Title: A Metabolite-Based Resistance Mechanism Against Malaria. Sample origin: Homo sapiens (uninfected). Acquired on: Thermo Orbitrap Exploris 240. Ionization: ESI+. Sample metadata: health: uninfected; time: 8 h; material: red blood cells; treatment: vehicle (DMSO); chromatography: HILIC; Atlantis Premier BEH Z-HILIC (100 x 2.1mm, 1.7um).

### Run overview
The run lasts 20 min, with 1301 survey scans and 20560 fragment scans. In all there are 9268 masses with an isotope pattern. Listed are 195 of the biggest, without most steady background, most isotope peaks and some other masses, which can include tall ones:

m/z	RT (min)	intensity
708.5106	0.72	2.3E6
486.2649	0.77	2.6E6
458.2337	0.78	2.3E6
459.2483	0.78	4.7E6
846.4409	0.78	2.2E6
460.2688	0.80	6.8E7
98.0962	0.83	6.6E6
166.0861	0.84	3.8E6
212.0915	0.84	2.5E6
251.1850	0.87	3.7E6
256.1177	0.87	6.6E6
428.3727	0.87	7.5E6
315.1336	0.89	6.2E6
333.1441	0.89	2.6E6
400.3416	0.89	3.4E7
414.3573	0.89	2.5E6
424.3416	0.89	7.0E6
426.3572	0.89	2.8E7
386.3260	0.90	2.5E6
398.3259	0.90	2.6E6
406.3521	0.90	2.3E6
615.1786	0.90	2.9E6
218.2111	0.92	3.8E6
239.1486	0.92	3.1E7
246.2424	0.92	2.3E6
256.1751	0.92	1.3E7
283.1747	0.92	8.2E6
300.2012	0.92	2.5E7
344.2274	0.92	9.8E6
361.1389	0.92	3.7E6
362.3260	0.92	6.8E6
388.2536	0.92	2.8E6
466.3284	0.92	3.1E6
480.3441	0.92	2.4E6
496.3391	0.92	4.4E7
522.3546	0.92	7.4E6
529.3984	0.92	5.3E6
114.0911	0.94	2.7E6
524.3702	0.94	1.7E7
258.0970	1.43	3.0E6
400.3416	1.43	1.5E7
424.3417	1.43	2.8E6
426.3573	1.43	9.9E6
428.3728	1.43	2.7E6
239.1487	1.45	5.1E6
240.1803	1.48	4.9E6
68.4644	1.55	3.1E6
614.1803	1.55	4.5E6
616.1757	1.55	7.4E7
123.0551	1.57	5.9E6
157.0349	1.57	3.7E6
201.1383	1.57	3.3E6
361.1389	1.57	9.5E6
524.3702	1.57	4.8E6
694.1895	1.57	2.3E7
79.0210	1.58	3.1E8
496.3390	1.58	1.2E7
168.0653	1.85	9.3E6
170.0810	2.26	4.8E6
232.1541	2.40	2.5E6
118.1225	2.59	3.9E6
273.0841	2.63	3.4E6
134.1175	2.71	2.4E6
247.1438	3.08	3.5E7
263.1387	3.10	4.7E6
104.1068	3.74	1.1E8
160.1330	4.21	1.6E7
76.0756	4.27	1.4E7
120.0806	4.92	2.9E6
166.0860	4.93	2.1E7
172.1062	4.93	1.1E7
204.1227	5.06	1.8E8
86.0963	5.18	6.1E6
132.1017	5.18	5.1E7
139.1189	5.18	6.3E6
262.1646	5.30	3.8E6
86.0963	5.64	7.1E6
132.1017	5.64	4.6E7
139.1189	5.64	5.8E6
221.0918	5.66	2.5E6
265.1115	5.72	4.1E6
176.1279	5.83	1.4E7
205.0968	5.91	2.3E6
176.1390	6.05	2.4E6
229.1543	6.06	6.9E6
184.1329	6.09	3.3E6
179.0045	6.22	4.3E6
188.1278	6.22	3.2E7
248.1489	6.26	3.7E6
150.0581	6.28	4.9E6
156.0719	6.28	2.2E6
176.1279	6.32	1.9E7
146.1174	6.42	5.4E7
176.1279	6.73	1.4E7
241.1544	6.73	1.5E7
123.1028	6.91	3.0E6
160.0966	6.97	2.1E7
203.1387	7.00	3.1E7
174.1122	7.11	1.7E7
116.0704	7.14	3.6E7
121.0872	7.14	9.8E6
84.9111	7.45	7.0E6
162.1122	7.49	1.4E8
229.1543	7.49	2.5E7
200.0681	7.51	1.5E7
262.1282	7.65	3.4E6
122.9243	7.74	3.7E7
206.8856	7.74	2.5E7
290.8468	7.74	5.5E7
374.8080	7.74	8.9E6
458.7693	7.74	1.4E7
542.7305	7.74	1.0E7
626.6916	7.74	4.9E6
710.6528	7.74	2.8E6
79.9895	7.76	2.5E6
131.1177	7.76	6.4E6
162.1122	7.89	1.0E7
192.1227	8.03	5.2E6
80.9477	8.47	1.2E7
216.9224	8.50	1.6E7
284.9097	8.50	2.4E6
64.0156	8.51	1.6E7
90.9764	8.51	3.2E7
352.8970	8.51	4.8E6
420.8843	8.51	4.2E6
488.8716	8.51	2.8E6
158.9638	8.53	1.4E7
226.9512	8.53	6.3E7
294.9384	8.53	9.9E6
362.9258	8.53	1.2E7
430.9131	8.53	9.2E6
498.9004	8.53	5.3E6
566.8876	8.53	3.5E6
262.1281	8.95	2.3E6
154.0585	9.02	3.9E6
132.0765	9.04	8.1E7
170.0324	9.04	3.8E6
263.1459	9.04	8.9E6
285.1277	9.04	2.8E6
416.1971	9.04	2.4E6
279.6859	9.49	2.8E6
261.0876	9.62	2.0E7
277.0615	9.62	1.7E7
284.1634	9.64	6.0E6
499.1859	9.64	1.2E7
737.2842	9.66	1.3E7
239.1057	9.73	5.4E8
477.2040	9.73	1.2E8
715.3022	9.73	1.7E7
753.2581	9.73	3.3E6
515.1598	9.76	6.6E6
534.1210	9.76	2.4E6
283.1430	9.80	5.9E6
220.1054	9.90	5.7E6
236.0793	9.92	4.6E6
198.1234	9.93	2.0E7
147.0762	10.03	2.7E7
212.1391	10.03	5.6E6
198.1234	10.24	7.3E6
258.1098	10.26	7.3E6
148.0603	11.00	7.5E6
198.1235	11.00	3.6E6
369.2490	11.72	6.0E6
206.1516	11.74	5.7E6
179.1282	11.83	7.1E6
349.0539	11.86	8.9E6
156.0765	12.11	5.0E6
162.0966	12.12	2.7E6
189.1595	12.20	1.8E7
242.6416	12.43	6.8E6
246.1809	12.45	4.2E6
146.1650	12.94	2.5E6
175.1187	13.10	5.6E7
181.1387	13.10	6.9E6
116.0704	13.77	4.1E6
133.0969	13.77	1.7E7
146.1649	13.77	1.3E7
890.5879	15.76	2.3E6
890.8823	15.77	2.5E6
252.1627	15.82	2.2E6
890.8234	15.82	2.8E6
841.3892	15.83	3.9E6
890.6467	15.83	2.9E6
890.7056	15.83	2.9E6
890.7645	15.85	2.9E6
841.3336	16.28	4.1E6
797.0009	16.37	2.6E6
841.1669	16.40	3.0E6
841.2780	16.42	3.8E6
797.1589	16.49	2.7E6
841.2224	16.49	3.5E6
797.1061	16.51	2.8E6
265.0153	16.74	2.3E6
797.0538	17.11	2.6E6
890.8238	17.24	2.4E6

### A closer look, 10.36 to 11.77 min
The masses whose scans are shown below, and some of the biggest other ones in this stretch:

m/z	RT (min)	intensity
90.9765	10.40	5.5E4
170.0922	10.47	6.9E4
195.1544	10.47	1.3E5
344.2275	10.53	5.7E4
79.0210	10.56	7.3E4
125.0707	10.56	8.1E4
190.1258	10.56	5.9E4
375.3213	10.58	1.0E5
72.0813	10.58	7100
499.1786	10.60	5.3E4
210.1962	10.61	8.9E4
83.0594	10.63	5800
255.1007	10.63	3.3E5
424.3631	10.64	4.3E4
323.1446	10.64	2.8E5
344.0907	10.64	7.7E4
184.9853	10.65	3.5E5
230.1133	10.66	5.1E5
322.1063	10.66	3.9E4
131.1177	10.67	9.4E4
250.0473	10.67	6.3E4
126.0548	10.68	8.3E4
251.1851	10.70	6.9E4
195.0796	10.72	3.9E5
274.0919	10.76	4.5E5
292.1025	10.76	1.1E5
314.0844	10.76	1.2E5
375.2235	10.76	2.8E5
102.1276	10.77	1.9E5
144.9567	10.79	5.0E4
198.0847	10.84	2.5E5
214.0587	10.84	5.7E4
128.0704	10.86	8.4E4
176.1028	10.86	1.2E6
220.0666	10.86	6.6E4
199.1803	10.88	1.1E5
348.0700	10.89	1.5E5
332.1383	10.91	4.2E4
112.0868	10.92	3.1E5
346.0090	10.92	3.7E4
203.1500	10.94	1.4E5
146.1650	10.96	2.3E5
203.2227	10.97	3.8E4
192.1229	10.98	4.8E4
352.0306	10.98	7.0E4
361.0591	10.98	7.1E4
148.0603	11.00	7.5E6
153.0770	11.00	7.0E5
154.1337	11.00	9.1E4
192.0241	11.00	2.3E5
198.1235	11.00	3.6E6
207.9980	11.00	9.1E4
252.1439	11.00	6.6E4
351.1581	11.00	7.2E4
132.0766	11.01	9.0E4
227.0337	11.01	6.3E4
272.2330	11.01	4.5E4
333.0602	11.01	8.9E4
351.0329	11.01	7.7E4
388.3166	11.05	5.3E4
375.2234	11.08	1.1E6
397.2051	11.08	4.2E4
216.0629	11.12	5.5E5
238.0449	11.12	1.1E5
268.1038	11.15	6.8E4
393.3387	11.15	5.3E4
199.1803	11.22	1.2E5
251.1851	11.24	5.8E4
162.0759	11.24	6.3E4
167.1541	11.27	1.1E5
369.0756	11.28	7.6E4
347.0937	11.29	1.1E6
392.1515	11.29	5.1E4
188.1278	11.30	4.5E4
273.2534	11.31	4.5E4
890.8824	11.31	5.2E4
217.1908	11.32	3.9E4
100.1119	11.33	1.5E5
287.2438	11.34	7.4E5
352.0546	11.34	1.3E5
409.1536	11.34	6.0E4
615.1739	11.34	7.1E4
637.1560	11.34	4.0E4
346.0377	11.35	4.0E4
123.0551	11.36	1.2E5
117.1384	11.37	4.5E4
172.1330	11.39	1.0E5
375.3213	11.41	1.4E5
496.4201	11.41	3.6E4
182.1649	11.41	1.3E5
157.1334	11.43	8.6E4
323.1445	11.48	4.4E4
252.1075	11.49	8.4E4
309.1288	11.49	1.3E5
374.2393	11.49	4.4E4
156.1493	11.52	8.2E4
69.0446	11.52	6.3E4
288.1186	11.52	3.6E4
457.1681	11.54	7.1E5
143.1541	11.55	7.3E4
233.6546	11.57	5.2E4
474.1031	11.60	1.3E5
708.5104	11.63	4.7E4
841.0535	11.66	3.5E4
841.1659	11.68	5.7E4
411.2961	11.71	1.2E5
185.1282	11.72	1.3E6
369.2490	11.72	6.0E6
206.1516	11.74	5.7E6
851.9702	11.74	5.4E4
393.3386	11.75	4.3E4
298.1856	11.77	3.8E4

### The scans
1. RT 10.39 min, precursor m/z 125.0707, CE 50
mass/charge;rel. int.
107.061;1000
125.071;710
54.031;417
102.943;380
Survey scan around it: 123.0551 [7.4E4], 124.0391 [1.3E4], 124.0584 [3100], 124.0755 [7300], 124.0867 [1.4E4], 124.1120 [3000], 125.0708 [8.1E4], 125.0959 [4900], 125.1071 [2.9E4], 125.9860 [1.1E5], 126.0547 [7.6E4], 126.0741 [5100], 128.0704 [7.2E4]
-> C6H9N2O+; most likely C6H8N2O as [M+H]+. No structure assigned. Estimated probability 0.75.
Peak formulas, by exact mass:
107.061 C6H7N2+
125.071 precursor
Structure candidates for C6H8N2O [M+H]+, most likely first:
3-(1H-imidazol-5-yl)prop-2-en-1-ol, OCC=Cc1cnc[nH]1: 0.07
2-ethyl-1-oxidopyrazin-1-ium, CCc1cncc[n+]1[O-]: 0.04
something else: 0.89

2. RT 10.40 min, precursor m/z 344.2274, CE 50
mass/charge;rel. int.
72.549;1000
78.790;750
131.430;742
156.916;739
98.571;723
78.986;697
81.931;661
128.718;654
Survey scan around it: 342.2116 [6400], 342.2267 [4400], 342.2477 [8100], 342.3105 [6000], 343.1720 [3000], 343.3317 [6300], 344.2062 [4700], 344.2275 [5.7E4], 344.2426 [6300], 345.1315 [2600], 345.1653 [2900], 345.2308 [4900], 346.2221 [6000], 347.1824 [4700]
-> Best ion formula, uncertain: C14H34NO8+. A better scan would help confirm this. Much of the strong signal is not assigned to this ion.

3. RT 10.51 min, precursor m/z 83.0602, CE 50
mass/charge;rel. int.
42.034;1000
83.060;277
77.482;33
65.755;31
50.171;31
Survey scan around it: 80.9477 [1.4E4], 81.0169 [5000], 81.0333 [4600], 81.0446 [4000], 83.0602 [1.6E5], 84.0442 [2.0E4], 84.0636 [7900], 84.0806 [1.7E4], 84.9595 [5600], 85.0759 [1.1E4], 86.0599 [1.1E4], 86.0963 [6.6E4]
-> Composition C4H7N2+; not identified further. A better scan would help confirm this. Estimated probability 0.97.
Peak formulas, by exact mass:
42.034 C2H4N+
83.060 precursor

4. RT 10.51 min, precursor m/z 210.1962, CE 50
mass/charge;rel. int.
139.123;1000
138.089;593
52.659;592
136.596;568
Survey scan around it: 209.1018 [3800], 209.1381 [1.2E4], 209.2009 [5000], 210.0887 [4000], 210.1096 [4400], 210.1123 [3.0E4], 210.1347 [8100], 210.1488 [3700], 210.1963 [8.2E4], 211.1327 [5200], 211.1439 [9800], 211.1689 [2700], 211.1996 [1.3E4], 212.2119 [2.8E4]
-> Composition C12H24N3+; not identified further. A better scan would help confirm this. Much of the strong signal is not assigned to this ion.

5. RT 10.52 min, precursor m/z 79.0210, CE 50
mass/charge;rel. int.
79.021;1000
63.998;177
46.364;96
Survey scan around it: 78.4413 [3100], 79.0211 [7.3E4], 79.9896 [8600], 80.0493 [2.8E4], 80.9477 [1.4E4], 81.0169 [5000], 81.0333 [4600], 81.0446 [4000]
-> Likely Dimethyl sulfoxide, C[S+](C)[O-] (C2H6OS, [M+H]+). A better scan would help confirm this. Estimated probability 0.73.
Structure candidates for C2H6OS [M+H]+, most likely first:
Dimethyl sulfoxide, C[S+](C)[O-]: 0.73
2-Mercaptoethanol, OCCS: 0.10
something else: 0.17

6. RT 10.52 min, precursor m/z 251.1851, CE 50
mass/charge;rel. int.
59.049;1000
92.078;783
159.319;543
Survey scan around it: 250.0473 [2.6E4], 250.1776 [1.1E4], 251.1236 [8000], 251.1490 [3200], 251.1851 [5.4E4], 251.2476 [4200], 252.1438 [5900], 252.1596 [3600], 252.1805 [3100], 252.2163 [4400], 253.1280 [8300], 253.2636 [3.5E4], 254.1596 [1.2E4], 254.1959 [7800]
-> Composition C12H27O5+; not identified further. A better scan would help confirm this. Much of the strong signal is not assigned to this ion.

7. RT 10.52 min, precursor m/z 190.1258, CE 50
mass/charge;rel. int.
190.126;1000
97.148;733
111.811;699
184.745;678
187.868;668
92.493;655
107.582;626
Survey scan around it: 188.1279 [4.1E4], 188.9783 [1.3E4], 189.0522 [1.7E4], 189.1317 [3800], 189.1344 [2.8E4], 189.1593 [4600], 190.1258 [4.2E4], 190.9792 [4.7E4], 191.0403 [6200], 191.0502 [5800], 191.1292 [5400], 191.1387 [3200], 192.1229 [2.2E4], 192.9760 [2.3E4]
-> Best ion formula, uncertain: C9H20NOS+. A better scan would help confirm this. Much of the strong signal is not assigned to this ion.

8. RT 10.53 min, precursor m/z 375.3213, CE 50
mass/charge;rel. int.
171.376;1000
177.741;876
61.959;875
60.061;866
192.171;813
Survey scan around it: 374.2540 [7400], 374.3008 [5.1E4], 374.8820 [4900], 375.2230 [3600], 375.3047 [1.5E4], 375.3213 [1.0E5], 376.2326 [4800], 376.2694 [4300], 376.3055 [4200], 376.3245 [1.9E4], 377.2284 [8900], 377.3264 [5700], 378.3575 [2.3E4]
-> Best ion formula, uncertain: C20H43N2O4+. A better scan would help confirm this. Much of the strong signal is not assigned to this ion.

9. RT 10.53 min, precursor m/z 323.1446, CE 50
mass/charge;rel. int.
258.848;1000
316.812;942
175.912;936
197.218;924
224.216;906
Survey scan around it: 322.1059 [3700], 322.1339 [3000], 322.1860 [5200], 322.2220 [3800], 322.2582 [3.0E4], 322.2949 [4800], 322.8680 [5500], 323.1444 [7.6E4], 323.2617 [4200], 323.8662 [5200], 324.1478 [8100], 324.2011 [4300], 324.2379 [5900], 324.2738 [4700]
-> Best ion formula, uncertain: C12H23N2O8+. A better scan would help confirm this. Much of the strong signal is not assigned to this ion.

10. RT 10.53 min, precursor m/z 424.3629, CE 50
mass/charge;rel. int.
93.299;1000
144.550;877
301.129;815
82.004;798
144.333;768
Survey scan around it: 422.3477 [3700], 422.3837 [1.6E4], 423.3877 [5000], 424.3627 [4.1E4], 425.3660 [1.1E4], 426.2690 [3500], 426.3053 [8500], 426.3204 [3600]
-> Best ion formula, uncertain: C22H50NO6+. A better scan would help confirm this. Much of the strong signal is not assigned to this ion.

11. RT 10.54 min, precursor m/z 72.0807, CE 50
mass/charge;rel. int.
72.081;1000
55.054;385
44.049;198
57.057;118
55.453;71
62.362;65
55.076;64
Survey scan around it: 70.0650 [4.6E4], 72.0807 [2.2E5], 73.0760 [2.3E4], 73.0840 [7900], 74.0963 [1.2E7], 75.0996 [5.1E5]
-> C4H10N+; most likely C4H9N as [M+H]+. No structure assigned. Estimated probability 0.89.
Peak formulas, by exact mass:
44.049 C2H6N+
55.054 C4H7+
72.081 precursor
Structure candidates, most likely first:
Pyrrolidine, C1CCNC1 as [M+H]+: 0.21
1-amino-2-methylpropan-2-ol, CC(C)(O)CN as [M+H-H2O]+: 0.05
something else: 0.74

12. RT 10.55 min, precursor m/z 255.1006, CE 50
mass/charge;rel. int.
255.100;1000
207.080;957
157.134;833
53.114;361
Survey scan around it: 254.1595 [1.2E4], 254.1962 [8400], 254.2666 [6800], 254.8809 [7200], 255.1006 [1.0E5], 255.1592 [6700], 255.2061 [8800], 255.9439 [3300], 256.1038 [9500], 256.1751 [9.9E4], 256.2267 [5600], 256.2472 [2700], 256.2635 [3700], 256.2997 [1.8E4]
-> Best ion formula, uncertain: C8H19N2O5S+. A better scan would help confirm this. Estimated probability 0.77.
Peak formulas, by exact mass:
157.134 C8H17N2O+
207.080 C7H15N2O3S+
255.100 precursor

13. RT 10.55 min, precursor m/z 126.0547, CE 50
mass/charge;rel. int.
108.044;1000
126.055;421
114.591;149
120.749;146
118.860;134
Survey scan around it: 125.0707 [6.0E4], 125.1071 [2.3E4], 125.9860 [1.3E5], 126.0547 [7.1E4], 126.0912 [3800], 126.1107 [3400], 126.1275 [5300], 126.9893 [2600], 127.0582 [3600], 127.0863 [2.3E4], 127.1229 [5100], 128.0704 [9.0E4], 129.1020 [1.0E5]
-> C6H8NO2+; most likely C6H7NO2 as [M+H]+. No structure assigned. A better scan would help confirm this. Estimated probability 0.91. The spectrum may be mixed.
Peak formulas, by exact mass:
108.044 C6H6NO+
126.055 precursor

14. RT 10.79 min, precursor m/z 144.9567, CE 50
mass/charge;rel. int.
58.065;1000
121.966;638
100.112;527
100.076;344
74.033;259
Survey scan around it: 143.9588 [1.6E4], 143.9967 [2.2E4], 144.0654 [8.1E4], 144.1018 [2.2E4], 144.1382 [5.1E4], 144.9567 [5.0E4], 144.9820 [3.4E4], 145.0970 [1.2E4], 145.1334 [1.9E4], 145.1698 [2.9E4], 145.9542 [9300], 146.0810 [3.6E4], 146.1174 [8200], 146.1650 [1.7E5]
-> Reads as inorganic or metal-containing ion. A better scan would help confirm this. Estimated probability 0.78. The spectrum may be mixed.

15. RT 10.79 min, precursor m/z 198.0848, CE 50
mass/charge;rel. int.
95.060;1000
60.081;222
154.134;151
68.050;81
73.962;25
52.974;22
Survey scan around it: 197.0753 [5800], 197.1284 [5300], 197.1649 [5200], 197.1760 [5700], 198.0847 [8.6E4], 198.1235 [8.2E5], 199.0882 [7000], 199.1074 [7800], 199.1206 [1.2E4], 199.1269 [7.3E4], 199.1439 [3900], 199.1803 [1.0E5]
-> Likely Citrulline, NC(=O)NCCCC(N)C(=O)O (C6H13N3O3, [M+Na]+). Estimated probability 0.89. Class: Carboxylic acids and derivatives. This ion alone may not settle the call. The spectrum may be mixed.
Peak formulas, by exact mass:
60.081 C3H10N+
68.050 C4H6N+
95.060 C5H7N2+

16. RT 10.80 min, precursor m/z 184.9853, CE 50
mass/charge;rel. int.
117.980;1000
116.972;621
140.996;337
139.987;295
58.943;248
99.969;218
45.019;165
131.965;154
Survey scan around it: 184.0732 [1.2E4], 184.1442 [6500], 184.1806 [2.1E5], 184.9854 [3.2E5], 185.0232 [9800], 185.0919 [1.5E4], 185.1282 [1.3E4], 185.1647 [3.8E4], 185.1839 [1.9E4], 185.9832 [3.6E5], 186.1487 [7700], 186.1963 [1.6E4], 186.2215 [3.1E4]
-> Reads as inorganic or metal-containing ion. Estimated probability 0.80.

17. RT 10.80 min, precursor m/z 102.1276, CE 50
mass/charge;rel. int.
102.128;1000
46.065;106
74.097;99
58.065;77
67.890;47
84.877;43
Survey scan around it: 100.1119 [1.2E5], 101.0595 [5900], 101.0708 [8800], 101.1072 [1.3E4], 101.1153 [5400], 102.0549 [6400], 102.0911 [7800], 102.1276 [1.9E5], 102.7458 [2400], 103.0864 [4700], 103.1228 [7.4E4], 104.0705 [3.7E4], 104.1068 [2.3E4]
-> C6H16N+; most likely C6H15N as [M+H]+. No structure assigned. Estimated probability 0.84. Class: Organonitrogen compounds.
Peak formulas, by exact mass:
46.065 C2H8N+
58.065 C3H8N+
74.097 C4H12N+
102.128 precursor
Structure candidates for C6H15N [M+H]+, most likely first:
Triethylamine, CCN(CC)CC: 0.41
hexylamine, CCCCCCN: 0.21
methanidyl(pentan-2-yl)azanium, [CH2-][NH2+]C(C)CCC: 0.07
something else: 0.31

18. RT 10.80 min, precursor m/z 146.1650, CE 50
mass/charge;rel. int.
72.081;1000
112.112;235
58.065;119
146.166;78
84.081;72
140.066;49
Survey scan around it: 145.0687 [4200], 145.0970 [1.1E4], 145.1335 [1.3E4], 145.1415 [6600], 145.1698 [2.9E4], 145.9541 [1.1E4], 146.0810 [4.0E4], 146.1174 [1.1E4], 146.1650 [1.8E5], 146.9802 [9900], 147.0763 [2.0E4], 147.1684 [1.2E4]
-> [M+H]+ of C7H19N3; probably spermidine, NCCCCNCCCN or a near isomer. Estimated probability 0.84. Class: Organonitrogen compounds.
Peak formulas, by exact mass:
58.065 C3H8N+
72.081 C4H10N+
146.166 precursor
Structure candidates for C7H19N3 [M+H]+, most likely first:
spermidine, NCCCCNCCCN: 0.49
something else: 0.51

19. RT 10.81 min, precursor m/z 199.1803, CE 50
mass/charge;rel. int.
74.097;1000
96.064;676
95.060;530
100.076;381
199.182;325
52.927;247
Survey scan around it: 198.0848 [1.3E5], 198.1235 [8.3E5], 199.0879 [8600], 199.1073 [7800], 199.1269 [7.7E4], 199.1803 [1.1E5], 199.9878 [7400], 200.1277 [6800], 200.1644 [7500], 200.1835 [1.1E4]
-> C11H23N2O+; most likely C11H22N2O as [M+H]+. No structure assigned. Estimated probability 0.78. Class: Organic carbonic acids and derivatives. The spectrum may be mixed.
Peak formulas, by exact mass:
74.097 C4H12N+
95.060 C5H7N2+
100.076 C5H10NO+
199.182 precursor
Structure candidates for C11H22N2O [M+H]+, most likely first:
3-cyclohexyl-1,1-diethylurea, CCN(CC)C(=O)NC1CCCCC1: 0.28
something else: 0.72

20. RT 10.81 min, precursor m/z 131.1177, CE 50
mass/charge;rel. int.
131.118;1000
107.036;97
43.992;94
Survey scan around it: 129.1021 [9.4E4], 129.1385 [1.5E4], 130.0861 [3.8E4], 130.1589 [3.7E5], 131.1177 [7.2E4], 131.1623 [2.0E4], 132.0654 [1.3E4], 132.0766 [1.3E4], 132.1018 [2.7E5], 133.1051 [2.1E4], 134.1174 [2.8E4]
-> Best ion formula, uncertain: C6H15N2O+. A better scan would help confirm this.

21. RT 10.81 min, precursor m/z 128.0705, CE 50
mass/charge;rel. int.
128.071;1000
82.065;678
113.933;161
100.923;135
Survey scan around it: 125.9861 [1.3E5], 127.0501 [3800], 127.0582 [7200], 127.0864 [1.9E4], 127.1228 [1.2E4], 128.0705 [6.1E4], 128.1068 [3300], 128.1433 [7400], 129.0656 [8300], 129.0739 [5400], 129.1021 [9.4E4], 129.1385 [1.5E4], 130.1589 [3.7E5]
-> C6H10NO2+; most likely C6H9NO2 as [M+H]+. No structure assigned. Estimated probability 0.72. Class: Carboxylic acids and derivatives.
Peak formulas, by exact mass:
82.065 C5H8N+
128.071 precursor
Structure candidates for C6H9NO2 [M+H]+, most likely first:
2,3,4,5-tetrahydropyridine-2-carboxylic acid, O=C(O)C1CCCC=N1: 0.09
4-Methylene-proline, C=C1CNC(C(=O)O)C1: 0.04
something else: 0.87

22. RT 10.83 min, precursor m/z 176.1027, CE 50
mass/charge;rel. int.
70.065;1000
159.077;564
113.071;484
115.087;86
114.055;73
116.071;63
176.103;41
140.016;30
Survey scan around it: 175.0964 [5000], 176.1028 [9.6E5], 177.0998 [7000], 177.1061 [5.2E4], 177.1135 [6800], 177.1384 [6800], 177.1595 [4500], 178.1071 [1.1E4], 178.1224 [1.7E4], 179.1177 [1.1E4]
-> Elutes with scan 15, and together they fit one molecule, C6H13N3O3, as [M+Na]+ there and [M+H]+ here. C6H13N3O3, seen as [M+H]+. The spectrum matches Citrulline, NC(=O)NCCCC(N)C(=O)O (MSI level 2). Belongs to Organic acids and derivatives > Carboxylic acids and derivatives.
Peak formulas, by exact mass:
70.065 C4H8N+
113.071 C5H9N2O+
114.055 C5H8NO2+
115.087 C5H11N2O+
116.071 C5H10NO2+ (*CCCC(N)C(=O)O)
159.077 C6H11N2O3+
176.103 precursor

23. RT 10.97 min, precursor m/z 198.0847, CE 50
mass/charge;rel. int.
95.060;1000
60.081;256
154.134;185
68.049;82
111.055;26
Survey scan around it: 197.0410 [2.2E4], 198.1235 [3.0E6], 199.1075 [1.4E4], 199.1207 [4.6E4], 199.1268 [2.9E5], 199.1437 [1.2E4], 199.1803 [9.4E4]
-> Composition C6H13N3NaO3+; not identified further. This ion alone may not settle the call. Estimated probability 0.98.
Peak formulas, by exact mass:
60.081 C3H10N+
68.049 C4H6N+
95.060 C5H7N2+

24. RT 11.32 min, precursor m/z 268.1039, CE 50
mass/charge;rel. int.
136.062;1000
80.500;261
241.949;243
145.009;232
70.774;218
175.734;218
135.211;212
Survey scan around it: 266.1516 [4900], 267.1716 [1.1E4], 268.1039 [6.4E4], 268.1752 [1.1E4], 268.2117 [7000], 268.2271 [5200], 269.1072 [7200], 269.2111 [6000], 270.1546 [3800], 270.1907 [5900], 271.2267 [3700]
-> Best ion formula, uncertain: C10H14N5O4+. Much of the strong signal is not assigned to this ion.

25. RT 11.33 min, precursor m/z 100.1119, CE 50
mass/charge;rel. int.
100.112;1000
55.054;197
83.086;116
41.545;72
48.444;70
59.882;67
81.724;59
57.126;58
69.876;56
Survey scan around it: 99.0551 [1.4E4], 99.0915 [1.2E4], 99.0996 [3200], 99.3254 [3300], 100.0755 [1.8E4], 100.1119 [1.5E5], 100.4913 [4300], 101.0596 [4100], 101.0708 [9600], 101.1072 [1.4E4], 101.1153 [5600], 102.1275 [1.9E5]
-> Composition C6H14N+; not identified further.

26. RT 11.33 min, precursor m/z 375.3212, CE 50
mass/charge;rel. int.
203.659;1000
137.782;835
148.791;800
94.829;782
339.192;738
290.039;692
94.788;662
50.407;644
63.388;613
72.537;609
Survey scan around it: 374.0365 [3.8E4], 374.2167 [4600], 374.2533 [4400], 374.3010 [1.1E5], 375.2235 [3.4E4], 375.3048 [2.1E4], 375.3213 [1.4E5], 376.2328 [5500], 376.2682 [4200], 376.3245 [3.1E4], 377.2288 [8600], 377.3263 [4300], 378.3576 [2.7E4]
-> Composition C20H43N2O4+; not identified further. A better scan would help confirm this. Much of the strong signal is not assigned to this ion.

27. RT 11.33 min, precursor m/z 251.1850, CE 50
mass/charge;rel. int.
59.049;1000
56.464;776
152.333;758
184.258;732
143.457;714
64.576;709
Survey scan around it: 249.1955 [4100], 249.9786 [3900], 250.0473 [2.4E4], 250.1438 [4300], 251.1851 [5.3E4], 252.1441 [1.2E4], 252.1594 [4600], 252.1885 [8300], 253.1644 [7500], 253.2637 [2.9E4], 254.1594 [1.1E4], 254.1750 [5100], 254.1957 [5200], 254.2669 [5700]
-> Composition C12H27O5+; not identified further. A better scan would help confirm this. Much of the strong signal is not assigned to this ion.

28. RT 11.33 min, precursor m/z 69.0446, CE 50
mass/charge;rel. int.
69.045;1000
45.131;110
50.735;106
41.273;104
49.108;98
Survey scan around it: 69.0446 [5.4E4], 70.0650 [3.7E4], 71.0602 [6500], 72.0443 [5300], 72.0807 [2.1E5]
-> Composition C3H5N2+; not identified further. May be an in-source fragment.

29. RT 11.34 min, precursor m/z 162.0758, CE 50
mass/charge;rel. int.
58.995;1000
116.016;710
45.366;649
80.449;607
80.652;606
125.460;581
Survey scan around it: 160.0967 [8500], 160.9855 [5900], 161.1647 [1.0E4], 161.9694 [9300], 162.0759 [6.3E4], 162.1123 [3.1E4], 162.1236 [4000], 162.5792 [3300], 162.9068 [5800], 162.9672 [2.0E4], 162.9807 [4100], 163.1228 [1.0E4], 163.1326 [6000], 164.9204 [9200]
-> Composition C6H12NO4+; not identified further. A better scan would help confirm this. Much of the strong signal is not assigned to this ion.

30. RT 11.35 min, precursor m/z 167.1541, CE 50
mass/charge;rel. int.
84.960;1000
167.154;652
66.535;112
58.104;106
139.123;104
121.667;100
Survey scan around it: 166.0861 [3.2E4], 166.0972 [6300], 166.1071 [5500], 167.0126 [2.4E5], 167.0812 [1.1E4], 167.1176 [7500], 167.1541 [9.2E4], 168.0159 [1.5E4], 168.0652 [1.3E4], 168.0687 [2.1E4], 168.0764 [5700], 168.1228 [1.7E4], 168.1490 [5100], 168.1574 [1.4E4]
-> Reads as inorganic or metal-containing ion. Estimated probability 0.80. The spectrum may be mixed.

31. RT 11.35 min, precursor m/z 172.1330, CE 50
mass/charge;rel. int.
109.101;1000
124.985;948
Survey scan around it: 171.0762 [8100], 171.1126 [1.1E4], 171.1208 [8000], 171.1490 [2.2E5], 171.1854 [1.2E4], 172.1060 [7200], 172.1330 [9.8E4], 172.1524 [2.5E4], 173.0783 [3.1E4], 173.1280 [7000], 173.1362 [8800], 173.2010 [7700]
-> Composition C9H18NO2+; not identified further. A better scan would help confirm this. Estimated probability 0.97.
Peak formulas, by exact mass:
109.101 C8H13+

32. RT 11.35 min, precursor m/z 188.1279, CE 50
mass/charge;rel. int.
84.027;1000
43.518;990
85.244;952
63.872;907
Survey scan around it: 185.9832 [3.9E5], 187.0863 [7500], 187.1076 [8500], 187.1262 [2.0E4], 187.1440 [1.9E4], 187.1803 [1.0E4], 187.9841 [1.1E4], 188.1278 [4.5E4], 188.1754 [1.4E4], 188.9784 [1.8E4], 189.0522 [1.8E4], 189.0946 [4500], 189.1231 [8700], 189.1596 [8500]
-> Composition C9H18NO3+; not identified further. A better scan would help confirm this. Much of the strong signal is not assigned to this ion.

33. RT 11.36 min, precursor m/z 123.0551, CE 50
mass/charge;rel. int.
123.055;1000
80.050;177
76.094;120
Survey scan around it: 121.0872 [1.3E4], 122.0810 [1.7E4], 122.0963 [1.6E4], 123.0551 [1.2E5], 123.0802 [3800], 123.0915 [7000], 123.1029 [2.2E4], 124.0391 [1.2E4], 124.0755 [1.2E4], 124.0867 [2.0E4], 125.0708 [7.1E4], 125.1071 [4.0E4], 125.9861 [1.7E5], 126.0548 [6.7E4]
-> C6H7N2O+; most likely C6H6N2O as [M+H]+. No structure assigned. A better scan would help confirm this. Estimated probability 0.78.
Peak formulas, by exact mass:
80.050 C5H6N+
123.055 precursor
Structure candidates for C6H6N2O [M+H]+, most likely first:
Nicotinamide, NC(=O)c1cccnc1: 0.43
4,5-dihydro-1H-pyrrolo[3,4-b]pyrrol-6-one, O=C1NCc2cc[nH]c21: 0.04
something else: 0.53

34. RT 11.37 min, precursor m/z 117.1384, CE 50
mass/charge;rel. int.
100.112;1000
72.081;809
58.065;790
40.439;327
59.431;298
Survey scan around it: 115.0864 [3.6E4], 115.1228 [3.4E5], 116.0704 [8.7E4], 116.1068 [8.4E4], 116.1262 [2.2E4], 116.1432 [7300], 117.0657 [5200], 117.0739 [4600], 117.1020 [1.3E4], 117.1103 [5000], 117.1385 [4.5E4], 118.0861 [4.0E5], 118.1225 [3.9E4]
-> C6H17N2+; most likely C6H16N2 as [M+H]+. No structure assigned. Estimated probability 0.98. Class: Organonitrogen compounds.
Peak formulas, by exact mass:
58.065 C3H8N+
72.081 C4H10N+
100.112 C6H14N+

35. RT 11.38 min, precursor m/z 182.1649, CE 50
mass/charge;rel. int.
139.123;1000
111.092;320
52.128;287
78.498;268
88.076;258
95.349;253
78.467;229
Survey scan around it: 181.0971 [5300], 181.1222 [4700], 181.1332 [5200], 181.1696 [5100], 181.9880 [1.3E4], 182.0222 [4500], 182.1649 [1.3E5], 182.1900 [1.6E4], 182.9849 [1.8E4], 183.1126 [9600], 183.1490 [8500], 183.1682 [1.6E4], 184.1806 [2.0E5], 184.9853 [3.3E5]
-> Composition C10H20N3+; not identified further. A better scan would help confirm this. Estimated probability 0.98.
Peak formulas, by exact mass:
111.092 C6H11N2+
139.123 C8H15N2+

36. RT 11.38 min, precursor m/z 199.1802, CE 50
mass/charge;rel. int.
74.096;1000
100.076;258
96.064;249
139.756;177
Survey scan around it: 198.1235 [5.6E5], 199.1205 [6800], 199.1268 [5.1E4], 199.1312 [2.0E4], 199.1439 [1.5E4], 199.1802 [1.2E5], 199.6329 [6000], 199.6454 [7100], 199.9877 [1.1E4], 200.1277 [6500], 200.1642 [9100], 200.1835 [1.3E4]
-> C11H23N2O+; most likely C11H22N2O as [M+H]+. No structure assigned. Estimated probability 0.82. Class: Organic carbonic acids and derivatives.
Peak formulas, by exact mass:
74.096 C4H12N+
100.076 C5H10NO+
Structure candidates for C11H22N2O [M+H]+, most likely first:
3-cyclohexyl-1,1-diethylurea, CCN(CC)C(=O)NC1CCCCC1: 0.37
something else: 0.63

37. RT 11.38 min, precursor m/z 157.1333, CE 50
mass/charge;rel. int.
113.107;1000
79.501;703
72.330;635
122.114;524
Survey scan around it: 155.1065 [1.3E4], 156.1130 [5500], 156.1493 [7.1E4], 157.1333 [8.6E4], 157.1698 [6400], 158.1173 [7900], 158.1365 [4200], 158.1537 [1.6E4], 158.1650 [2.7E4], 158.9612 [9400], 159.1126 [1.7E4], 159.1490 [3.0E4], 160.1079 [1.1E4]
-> Composition C8H17N2O+; not identified further. A better scan would help confirm this. Much of the strong signal is not assigned to this ion.

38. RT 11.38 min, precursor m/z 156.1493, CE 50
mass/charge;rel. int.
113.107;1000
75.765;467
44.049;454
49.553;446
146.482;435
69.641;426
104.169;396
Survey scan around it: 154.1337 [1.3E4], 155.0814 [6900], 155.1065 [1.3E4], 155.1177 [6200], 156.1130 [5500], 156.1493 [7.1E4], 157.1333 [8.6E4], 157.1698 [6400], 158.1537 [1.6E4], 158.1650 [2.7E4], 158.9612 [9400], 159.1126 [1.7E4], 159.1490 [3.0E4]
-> C8H18N3+; most likely C8H17N3 as [M+H]+. No structure assigned. Much of the strong signal is not assigned to this ion.

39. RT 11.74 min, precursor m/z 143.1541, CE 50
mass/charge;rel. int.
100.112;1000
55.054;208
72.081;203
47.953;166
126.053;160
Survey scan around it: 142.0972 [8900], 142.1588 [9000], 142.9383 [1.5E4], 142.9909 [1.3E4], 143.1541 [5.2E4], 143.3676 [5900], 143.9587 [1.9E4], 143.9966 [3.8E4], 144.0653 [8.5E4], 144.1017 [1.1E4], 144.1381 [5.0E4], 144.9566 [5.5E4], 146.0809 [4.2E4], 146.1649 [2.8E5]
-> C8H19N2+; most likely C8H18N2 as [M+H]+. No structure assigned. Estimated probability 0.91.
Peak formulas, by exact mass:
55.054 C4H7+
72.081 C4H10N+
100.112 C6H14N+
Structure candidates for C8H18N2 [M+H]+, most likely first:
2,3,5,6-tetramethylpiperazine, CC1NC(C)C(C)NC1C: 0.15
something else: 0.85

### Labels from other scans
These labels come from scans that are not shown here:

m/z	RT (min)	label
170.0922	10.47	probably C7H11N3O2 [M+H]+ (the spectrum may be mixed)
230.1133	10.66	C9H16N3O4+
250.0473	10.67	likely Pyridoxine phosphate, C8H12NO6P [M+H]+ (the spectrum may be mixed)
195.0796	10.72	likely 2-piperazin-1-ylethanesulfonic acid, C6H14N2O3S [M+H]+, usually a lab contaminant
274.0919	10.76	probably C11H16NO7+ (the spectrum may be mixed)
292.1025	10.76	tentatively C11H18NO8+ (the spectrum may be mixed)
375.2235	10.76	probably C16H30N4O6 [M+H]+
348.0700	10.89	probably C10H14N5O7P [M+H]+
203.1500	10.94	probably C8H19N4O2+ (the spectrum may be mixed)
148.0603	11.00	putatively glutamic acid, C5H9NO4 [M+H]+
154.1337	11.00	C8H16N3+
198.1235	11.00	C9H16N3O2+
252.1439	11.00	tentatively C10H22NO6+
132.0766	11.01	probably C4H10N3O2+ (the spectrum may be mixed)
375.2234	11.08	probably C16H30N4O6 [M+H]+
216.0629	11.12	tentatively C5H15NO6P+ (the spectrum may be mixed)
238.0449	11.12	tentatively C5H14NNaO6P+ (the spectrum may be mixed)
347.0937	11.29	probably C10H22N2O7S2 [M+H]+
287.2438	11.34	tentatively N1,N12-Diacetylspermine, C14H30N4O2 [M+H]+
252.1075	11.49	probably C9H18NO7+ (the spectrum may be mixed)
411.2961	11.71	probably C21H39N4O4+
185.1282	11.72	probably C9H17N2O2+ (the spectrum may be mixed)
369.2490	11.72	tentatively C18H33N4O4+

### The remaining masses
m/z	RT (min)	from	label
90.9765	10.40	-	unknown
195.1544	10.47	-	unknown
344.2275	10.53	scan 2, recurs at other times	tentatively C14H34NO8+ (the spectrum may be mixed) (perhaps background, or a peak's tail)
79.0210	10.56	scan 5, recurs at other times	likely Dimethyl sulfoxide, C2H6OS [M+H]+, usually a lab contaminant (perhaps background, or a peak's tail)
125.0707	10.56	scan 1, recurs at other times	probably C6H8N2O [M+H]+ (perhaps background, or a peak's tail)
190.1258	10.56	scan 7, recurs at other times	tentatively C9H20NOS+ (the spectrum may be mixed) (perhaps background, or a peak's tail)
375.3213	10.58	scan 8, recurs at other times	tentatively C20H43N2O4+ (the spectrum may be mixed) (perhaps background, or a peak's tail)
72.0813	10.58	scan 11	probably C4H9N [M+H]+
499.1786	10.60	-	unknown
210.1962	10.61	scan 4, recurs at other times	probably C12H24N3+ (the spectrum may be mixed) (perhaps background, or a peak's tail)
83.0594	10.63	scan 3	probably C4H7N2+
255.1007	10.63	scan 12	tentatively C8H19N2O5S+
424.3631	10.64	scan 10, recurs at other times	tentatively C22H50NO6+ (the spectrum may be mixed) (perhaps background, or a peak's tail)
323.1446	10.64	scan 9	tentatively C12H23N2O8+ (the spectrum may be mixed)
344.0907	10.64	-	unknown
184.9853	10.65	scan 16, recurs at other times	probably an inorganic or metal-containing ion (perhaps background, or a peak's tail)
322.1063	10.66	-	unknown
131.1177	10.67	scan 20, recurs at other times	tentatively C6H15N2O+ (perhaps background, or a peak's tail)
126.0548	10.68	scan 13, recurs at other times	probably C6H7NO2 [M+H]+ (the spectrum may be mixed) (perhaps background, or a peak's tail)
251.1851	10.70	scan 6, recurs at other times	probably C12H27O5+ (the spectrum may be mixed) (perhaps background, or a peak's tail)
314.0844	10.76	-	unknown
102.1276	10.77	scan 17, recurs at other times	probably C6H15N [M+H]+ (perhaps background, or a peak's tail)
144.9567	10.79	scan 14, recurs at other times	probably an inorganic or metal-containing ion (perhaps background, or a peak's tail)
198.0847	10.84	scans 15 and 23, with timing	probably [M+Na]+ of the molecule that gives 176.1028 (putatively Citrulline)
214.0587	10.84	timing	probably [M+K]+ of the molecule that gives 176.1028 (putatively Citrulline)
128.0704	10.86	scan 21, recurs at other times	probably C6H9NO2 [M+H]+ (perhaps background, or a peak's tail)
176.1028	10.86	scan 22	putatively Citrulline, C6H13N3O3 [M+H]+
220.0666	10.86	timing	probably [M+2Na-H]+ of the molecule that gives 176.1028 (putatively Citrulline)
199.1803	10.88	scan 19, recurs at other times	probably C11H22N2O [M+H]+ (the spectrum may be mixed) (perhaps background, or a peak's tail)
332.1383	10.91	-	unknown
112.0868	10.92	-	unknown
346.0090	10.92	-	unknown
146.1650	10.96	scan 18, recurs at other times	likely spermidine or an isomer, C7H19N3 [M+H]+ (perhaps background, or a peak's tail)
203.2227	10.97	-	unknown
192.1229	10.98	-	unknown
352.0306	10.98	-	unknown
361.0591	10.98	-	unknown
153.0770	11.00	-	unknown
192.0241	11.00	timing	probably [M+2Na-H]+ of the molecule that gives 148.0603 (putatively glutamic acid)
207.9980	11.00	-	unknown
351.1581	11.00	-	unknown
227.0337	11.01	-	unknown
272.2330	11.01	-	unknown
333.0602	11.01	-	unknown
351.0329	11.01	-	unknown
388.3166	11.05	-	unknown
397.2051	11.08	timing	probably [M+Na]+ of the molecule that gives 375.2234 (C16H30N4O6)
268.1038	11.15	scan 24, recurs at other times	tentatively C10H14N5O4+ (the spectrum may be mixed) (perhaps background, or a peak's tail)
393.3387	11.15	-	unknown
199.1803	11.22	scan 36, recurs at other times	probably C11H22N2O [M+H]+ (perhaps background, or a peak's tail)
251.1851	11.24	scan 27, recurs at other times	probably C12H27O5+ (the spectrum may be mixed) (perhaps background, or a peak's tail)
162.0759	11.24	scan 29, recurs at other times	probably C6H12NO4+ (the spectrum may be mixed) (perhaps background, or a peak's tail)
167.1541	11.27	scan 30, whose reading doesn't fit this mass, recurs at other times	unknown (perhaps background, or a peak's tail)
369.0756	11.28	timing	probably [M+Na]+ of the molecule that gives 347.0937 (C10H22N2O7S2)
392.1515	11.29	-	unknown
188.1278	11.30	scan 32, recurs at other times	probably C9H18NO3+ (the spectrum may be mixed) (perhaps background, or a peak's tail)
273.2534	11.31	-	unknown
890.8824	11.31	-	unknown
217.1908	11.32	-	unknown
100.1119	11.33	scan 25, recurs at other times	probably C6H14N+ (perhaps background, or a peak's tail)
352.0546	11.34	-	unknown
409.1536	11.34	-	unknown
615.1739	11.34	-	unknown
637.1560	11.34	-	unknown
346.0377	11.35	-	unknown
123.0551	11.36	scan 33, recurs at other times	probably C6H6N2O [M+H]+ (perhaps background, or a peak's tail)
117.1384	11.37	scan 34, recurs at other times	probably C6H16N2 [M+H]+ (perhaps background, or a peak's tail)
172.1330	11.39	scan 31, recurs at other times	probably C9H18NO2+ (perhaps background, or a peak's tail)
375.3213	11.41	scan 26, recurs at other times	probably C20H43N2O4+ (the spectrum may be mixed) (perhaps background, or a peak's tail)
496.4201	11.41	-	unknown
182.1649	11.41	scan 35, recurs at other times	probably C10H20N3+ (perhaps background, or a peak's tail)
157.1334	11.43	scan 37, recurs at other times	probably C8H17N2O+ (the spectrum may be mixed) (perhaps background, or a peak's tail)
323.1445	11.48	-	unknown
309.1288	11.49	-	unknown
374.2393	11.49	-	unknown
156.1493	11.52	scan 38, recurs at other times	probably C8H17N3 [M+H]+ (the spectrum may be mixed) (perhaps background, or a peak's tail)
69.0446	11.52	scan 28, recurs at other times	probably C3H5N2+ (perhaps background, or a peak's tail)
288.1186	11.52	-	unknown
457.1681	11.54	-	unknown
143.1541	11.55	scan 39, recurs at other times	probably C8H18N2 [M+H]+ (perhaps background, or a peak's tail)
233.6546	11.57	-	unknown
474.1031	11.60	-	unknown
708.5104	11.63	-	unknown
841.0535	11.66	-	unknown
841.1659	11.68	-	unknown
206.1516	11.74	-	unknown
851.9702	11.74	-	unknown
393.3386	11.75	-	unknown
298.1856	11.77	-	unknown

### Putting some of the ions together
- At 10.86 min, 4 masses probably come from one molecule, putatively Citrulline (C6H13N3O3): 176.1028 [M+H]+, 198.0847 [M+Na]+, 214.0587 [M+K]+ and 220.0666 [M+2Na-H]+.
- At 11.00 min, 2 masses probably come from one molecule, putatively glutamic acid (C5H9NO4): 148.0603 [M+H]+ and 192.0241 [M+2Na-H]+.
- At 11.08 min, 2 masses probably come from one molecule, C16H30N4O6: 375.2234 [M+H]+ and 397.2051 [M+Na]+.
- At 11.29 min, 2 masses probably come from one molecule, C10H22N2O7S2: 347.0937 [M+H]+ and 369.0756 [M+Na]+.